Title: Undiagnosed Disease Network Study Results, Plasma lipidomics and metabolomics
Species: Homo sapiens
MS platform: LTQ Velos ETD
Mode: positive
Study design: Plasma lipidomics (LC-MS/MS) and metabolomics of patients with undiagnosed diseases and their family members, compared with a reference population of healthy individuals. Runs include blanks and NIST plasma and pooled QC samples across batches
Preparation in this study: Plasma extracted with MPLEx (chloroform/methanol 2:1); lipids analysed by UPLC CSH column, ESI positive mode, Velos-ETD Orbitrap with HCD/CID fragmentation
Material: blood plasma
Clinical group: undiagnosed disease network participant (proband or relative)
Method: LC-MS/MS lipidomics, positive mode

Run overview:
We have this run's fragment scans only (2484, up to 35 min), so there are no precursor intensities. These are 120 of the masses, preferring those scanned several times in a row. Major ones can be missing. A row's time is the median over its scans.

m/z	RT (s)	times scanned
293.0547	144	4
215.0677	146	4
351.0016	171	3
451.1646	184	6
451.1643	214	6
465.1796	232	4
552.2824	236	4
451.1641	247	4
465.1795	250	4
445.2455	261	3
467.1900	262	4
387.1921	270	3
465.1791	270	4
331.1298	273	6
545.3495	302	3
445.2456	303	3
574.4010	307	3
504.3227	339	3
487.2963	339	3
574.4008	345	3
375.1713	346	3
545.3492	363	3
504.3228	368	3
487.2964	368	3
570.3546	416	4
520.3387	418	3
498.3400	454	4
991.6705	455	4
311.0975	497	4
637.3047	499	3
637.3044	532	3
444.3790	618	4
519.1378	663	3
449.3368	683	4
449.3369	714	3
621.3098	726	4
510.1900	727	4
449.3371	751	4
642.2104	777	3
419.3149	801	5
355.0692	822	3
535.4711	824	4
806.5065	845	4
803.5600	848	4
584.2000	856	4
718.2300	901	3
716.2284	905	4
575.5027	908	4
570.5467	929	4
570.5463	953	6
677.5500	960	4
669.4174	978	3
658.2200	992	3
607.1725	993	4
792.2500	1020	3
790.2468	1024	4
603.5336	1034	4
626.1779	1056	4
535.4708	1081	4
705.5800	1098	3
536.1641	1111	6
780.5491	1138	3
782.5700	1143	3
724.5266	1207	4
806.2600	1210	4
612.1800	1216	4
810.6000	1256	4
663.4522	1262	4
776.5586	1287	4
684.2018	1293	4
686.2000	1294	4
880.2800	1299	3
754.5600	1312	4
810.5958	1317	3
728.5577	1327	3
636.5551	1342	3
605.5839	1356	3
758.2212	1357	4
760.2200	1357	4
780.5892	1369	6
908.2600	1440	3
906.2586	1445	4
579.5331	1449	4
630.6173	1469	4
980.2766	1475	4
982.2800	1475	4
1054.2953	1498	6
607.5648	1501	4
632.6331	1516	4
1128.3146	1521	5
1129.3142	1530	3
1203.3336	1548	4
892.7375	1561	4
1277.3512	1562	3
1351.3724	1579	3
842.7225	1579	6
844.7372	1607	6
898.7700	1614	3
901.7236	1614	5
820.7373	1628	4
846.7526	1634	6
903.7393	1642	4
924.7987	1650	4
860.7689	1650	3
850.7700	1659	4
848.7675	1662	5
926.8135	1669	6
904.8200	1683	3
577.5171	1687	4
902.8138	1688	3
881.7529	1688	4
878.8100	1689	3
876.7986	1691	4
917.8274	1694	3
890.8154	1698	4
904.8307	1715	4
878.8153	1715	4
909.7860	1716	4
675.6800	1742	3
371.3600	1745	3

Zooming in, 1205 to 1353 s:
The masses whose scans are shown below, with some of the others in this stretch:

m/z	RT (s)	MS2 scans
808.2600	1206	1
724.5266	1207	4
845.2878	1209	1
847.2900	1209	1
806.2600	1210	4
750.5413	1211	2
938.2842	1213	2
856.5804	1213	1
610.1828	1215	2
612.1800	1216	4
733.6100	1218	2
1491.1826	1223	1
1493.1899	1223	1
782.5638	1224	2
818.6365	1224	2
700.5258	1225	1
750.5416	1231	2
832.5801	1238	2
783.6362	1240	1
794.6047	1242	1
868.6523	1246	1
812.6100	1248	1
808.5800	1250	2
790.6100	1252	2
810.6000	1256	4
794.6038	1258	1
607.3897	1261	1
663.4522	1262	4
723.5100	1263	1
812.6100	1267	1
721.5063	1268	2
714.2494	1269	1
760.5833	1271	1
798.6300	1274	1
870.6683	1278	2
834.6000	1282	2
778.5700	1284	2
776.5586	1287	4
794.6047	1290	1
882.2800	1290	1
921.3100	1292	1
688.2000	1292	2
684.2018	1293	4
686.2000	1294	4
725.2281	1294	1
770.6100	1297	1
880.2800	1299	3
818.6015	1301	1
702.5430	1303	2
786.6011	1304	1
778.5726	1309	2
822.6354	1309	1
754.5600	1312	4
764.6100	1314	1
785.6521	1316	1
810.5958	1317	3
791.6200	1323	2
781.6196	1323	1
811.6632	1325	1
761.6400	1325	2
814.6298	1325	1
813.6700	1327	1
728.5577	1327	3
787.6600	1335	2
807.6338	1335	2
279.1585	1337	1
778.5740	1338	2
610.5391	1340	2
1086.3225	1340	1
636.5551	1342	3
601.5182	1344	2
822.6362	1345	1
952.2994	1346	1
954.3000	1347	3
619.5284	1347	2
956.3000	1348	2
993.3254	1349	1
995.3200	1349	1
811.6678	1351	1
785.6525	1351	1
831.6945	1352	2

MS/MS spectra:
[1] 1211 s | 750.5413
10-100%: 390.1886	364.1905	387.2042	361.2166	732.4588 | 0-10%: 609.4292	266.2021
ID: The ion is C43H77NO7P+. A better scan would help confirm this.

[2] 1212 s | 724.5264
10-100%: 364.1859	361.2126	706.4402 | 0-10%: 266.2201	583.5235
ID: Tentative composition C41H75NO7P+. A better scan would help confirm this.

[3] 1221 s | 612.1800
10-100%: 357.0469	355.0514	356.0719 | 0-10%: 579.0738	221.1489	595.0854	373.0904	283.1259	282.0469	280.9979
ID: Reads as siloxane background ion. A better scan would help confirm this. (p = 0.86)

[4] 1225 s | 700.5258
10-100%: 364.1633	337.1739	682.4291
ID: Tentatively the lipid PE 34:1 (C39H76NO8P, [M+H-H2O]+). (p = 0.53)

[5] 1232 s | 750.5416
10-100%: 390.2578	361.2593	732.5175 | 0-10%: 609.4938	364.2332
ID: The ion is C43H77NO7P+. A better scan would help confirm this.

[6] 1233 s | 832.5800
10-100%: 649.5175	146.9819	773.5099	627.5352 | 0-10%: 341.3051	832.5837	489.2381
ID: Tentatively the lipid PC 38:4 (C46H84NO8P, [M+Na]+). (p = 0.50).
Peaks:
- 832.5837: precursor
- 773.5099: C43H75NaO8P+
- 627.5352: C41H71O4+
- 489.2381: C25H39NaO6P+
- 341.3051: C21H41O3+
- 146.9819: C2H5NaO4P+

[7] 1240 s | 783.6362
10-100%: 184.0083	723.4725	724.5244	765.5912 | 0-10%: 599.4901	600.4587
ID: Tentative composition C45H88N2O6P+. A better scan would help confirm this.

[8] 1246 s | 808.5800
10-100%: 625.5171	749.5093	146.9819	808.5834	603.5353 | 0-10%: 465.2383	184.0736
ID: Tentative composition C44H84NNaO8P+. (p = 0.64). Class: Glycerophospholipids.
Peaks:
- 808.5834: precursor
- 749.5093: C41H75NaO8P+
- 603.5353: C39H71O4+
- 146.9819: C2H5NaO4P+

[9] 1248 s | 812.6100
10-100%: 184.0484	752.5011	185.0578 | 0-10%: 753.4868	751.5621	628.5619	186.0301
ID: Tentative composition C44H88NNaO8P+. A better scan would help confirm this.

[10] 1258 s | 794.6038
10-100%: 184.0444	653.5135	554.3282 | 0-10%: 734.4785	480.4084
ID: Tentative composition C46H85NO7P+.

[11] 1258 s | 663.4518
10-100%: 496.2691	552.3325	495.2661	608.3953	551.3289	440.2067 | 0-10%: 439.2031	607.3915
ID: Likely Tris(2,4-di-tert-butylphenyl)phosphate, CC(C)(C)c1ccc(OP(=O)(Oc2ccc(C(C)(C)C)cc2C(C)(C)C)Oc2ccc(C(C)(C)C)cc2C(C)(C)C)c(C(C)(C)C)c1 (C42H63O4P, [M+H]+).

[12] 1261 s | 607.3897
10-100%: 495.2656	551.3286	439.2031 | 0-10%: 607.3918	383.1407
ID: Likely formula C38H55O4P ([M+H]+, ion C38H56O4P+). (p = 0.88). Class: Organic phosphoric acids and derivatives.
Possible structures for C38H55O4P [M+H]+ (probability):
- CC(C)(C)c1ccc(OP(=O)(Oc2ccc(C(C)(C)C)cc2C(C)(C)C)Oc2ccc(C(C)(C)C)cc2C(C)(C)C)cc1 (in silico): 0.16
- (2-tert-butylphenyl) bis(2,4-ditert-butylphenyl) phosphate, CC(C)(C)c1ccc(OP(=O)(Oc2ccccc2C(C)(C)C)Oc2ccc(C(C)(C)C)cc2C(C)(C)C)c(C(C)(C)C)c1: 0.04
- none of these: 0.80
Peaks:
- 607.3918: precursor
- 551.3286: C34H48O4P+
- 495.2656: C30H40O4P+
- 439.2031: C26H32O4P+

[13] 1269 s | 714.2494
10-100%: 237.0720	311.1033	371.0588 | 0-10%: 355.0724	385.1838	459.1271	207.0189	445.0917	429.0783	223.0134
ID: Tentative formulas, best first: C34H40N3O14+ 0.10.

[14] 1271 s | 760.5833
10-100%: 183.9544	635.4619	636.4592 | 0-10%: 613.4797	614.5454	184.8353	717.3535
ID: Tentative composition C42H83NO8P+.

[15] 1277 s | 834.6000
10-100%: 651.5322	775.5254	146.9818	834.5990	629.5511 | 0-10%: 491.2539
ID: Tentative composition C46H86NNaO8P+. (p = 0.59). Class: Glycerophospholipids.
Peaks:
- 834.5990: precursor
- 775.5254: C43H77NaO8P+
- 629.5511: C41H73O4+
- 146.9818: C2H5NaO4P+

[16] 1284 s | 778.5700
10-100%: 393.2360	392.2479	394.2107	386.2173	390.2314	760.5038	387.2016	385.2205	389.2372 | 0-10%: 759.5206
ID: Tentative composition C45H81NO7P+. A better scan would help confirm this.

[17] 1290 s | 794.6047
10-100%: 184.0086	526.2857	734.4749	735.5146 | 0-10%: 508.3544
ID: Tentative composition C44H86NNaO7P+. A better scan would help confirm this.

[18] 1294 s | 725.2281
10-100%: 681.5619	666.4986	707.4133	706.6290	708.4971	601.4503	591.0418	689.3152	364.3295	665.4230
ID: Tentative composition C33H41O18+. A better scan would help confirm this. Some main peaks are unassigned, so the spectrum may be mixed.

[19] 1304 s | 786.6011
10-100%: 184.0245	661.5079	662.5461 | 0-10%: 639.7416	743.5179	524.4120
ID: Tentative composition C44H85NO8P+. A better scan would help confirm this. (p = 0.85).
Peaks:
- 662.5461: C37H77NO6P+
- 184.0245: C7H6NO5+

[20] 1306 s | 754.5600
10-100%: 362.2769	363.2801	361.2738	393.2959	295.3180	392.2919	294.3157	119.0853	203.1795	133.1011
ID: Low-mass fragments fit 133.1011 C10H13+, 119.0853 C9H11+.

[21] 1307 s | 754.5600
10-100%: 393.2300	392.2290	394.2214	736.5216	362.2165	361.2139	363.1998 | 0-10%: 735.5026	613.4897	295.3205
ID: Tentative formulas, best first: C39H81NO10P+ 0.10.

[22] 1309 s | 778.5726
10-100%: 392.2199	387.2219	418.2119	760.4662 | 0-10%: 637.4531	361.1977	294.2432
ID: The ion is C45H81NO7P+. (p = 0.97). Class: Glycerophospholipids. A better scan would help confirm this.
Peaks:
- 418.2119: C20H35O7P+•
- 392.2199: C18H35NO6P+

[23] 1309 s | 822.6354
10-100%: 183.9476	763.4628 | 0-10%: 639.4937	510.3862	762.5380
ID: Tentative composition C48H89NO7P+. A better scan would help confirm this. Some main peaks are unassigned, so the spectrum may be mixed.

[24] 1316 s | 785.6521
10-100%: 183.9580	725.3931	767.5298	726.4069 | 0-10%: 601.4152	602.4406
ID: Tentative composition C45H90N2O6P+. Some main peaks are unassigned, so the spectrum may be mixed.

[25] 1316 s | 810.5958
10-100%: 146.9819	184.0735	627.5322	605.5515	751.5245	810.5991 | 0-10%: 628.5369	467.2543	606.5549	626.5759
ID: The ion is C44H86NNaO8P+. A better scan would help confirm this. (p = 0.93).
Peaks:
- 810.5991: precursor
- 751.5245: C41H77NaO8P+
- 605.5515: C39H73O4+
- 467.2543: C23H41NaO6P+
- 146.9819: C2H5NaO4P+

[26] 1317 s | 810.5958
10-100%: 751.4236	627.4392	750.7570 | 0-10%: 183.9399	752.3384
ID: Tentative composition C44H86NNaO8P+. A better scan would help confirm this. Some main peaks are unassigned, so the spectrum may be mixed.

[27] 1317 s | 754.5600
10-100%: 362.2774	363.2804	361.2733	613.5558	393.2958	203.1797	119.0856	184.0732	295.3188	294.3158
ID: Low-mass fragments fit 119.0856 C9H11+.

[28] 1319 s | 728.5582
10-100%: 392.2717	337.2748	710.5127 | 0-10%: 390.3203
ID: Tentative composition C41H79NO7P+. (p = 0.82). Class: Glycerophospholipids.
Peaks:
- 337.2748: C21H37O3+

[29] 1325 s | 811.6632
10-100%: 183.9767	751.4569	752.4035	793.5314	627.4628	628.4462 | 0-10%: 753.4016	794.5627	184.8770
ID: Tentative composition C47H92N2O6P+. A better scan would help confirm this. Some main peaks are unassigned, so the spectrum may be mixed.

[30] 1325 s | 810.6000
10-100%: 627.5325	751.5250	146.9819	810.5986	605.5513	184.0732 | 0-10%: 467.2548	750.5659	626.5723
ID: Tentative composition C44H86NNaO8P+. A better scan would help confirm this. (p = 0.76).
Peaks:
- 810.5986: precursor
- 751.5250: C41H77NaO8P+
- 605.5513: C39H73O4+
- 146.9819: C2H5NaO4P+

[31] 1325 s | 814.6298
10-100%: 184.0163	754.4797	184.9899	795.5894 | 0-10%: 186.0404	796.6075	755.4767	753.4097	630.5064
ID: Tentative composition C46H89NO8P+. (p = 0.59).
Peaks:
- 186.0404: C7H8NO5+
- 184.0163: C7H7NO3P+

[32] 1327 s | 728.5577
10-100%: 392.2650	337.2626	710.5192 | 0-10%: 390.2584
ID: The ion is C41H79NO7P+. A better scan would help confirm this.

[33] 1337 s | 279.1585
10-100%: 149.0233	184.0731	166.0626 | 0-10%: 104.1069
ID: Likely formula C16H22O4 ([M+H]+, ion C16H23O4+). (p = 0.96). Class: Benzene and substituted derivatives.
Peaks:
- 166.0626: C9H10O3+•
- 149.0233: C8H5O3+

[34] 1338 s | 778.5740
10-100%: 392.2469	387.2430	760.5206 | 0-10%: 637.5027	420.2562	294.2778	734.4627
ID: Tentative composition C45H81NO7P+. A better scan would help confirm this. (p = 0.68).
Peaks:
- 392.2469: C23H37O3P+•

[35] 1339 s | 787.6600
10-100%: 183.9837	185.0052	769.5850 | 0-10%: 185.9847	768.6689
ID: Tentative composition C45H90N2O6P+. What was isolated is the M+2 isotope of that ion.

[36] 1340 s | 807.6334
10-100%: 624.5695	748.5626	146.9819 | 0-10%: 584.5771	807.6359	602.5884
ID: Tentatively the lipid SM 40:2;O2 (C45H89N2O6P, [M+Na]+). (p = 0.51).
Peaks:
- 807.6359: precursor
- 748.5626: C42H80NNaO6P+
- 146.9819: C2H5NaO4P+

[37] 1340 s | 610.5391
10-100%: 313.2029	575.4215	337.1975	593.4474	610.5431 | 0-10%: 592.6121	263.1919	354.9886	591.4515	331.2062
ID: The ion is C37H72NO5+. A better scan would help confirm this. Some main peaks are unassigned, so the spectrum may be mixed.

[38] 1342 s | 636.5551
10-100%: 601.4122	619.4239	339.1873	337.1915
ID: The ion is C39H74NO5+. A better scan would help confirm this. Some main peaks are unassigned, so the spectrum may be mixed.

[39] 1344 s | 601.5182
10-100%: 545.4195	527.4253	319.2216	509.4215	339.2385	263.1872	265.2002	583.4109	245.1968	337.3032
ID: Tentative composition C39H69O4+. Some main peaks are unassigned, so the spectrum may be mixed.

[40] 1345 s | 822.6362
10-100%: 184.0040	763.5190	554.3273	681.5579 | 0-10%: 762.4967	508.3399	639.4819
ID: Tentative composition C48H89NO7P+. A better scan would help confirm this.

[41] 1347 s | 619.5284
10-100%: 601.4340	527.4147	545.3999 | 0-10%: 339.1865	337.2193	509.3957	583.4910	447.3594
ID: The ion is C39H71O5+. A better scan would help confirm this. Some main peaks are unassigned, so the spectrum may be mixed.

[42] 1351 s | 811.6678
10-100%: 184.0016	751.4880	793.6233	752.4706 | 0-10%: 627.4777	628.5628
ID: The ion is C47H92N2O6P+. A better scan would help confirm this.

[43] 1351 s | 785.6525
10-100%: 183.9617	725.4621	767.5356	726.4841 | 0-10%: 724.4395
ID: Tentative composition C45H90N2O6P+. Some main peaks are unassigned, so the spectrum may be mixed.

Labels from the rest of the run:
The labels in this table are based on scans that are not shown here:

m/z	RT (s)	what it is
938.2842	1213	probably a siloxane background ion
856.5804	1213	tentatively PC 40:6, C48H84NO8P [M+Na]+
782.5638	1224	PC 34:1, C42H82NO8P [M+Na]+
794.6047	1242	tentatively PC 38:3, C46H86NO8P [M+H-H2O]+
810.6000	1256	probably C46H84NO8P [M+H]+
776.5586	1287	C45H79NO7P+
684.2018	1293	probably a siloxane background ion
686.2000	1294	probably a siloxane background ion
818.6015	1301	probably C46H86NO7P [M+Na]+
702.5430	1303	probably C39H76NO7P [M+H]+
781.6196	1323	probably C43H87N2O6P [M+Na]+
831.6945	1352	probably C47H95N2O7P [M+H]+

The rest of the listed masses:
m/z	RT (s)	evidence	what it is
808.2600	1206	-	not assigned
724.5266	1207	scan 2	tentatively C41H75NO7P+
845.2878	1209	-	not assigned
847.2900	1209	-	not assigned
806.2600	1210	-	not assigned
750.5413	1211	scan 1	probably C43H77NO7P+
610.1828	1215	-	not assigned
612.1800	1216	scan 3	probably a siloxane background ion
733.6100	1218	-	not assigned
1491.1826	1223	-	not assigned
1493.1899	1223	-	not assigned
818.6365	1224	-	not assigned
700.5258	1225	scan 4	tentatively PE 34:1, C39H76NO8P [M+H-H2O]+
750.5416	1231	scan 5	probably C43H77NO7P+
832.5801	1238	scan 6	tentatively PC 38:4, C46H84NO8P [M+Na]+
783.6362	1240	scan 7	tentatively C45H88N2O6P+
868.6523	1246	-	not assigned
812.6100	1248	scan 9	tentatively C44H88NNaO8P+
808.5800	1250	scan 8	tentatively C44H84NNaO8P+
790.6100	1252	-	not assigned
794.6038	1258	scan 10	tentatively C46H85NO7P+
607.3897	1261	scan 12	probably C38H55O4P [M+H]+
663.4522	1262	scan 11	likely Tris(2,4-di-tert-butylphenyl)phosphate, C42H63O4P [M+H]+, usually a lab contaminant
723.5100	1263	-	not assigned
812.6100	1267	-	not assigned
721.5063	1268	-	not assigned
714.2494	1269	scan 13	not assigned
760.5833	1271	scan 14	tentatively C42H83NO8P+
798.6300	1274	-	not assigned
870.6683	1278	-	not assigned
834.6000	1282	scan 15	tentatively C46H86NNaO8P+
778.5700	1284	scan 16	tentatively C45H81NO7P+
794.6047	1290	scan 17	tentatively C44H86NNaO7P+
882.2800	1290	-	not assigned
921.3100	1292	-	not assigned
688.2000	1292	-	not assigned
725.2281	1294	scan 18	tentatively C33H41O18+ (the spectrum may be mixed)
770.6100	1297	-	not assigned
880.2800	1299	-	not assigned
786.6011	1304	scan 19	tentatively C44H85NO8P+
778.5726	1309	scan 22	probably C45H81NO7P+
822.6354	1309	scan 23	tentatively C48H89NO7P+ (the spectrum may be mixed)
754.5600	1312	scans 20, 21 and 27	not assigned
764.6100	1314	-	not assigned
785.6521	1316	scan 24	tentatively C45H90N2O6P+ (the spectrum may be mixed)
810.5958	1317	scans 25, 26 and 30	probably C44H86NNaO8P+
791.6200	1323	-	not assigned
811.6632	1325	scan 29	tentatively C47H92N2O6P+ (the spectrum may be mixed)
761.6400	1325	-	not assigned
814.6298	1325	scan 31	tentatively C46H89NO8P+
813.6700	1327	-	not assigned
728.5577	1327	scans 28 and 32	tentatively C41H79NO7P+
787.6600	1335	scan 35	perhaps an isotope peak of C45H90N2O6P+
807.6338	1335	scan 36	tentatively SM 40:2;O2, C45H89N2O6P [M+Na]+
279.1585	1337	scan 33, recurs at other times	probably C16H22O4 [M+H]+ (perhaps background, or a peak's tail)
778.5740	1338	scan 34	tentatively C45H81NO7P+
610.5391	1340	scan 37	probably C37H72NO5+ (the spectrum may be mixed)
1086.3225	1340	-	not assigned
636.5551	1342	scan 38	probably C39H74NO5+ (the spectrum may be mixed)
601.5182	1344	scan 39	tentatively C39H69O4+ (the spectrum may be mixed)
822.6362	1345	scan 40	tentatively C48H89NO7P+
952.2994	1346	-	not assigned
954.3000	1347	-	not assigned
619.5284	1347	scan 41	probably C39H71O5+ (the spectrum may be mixed)
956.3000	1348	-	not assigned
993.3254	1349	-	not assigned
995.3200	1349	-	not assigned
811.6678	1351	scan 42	probably C47H92N2O6P+
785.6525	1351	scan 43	tentatively C45H90N2O6P+ (the spectrum may be mixed)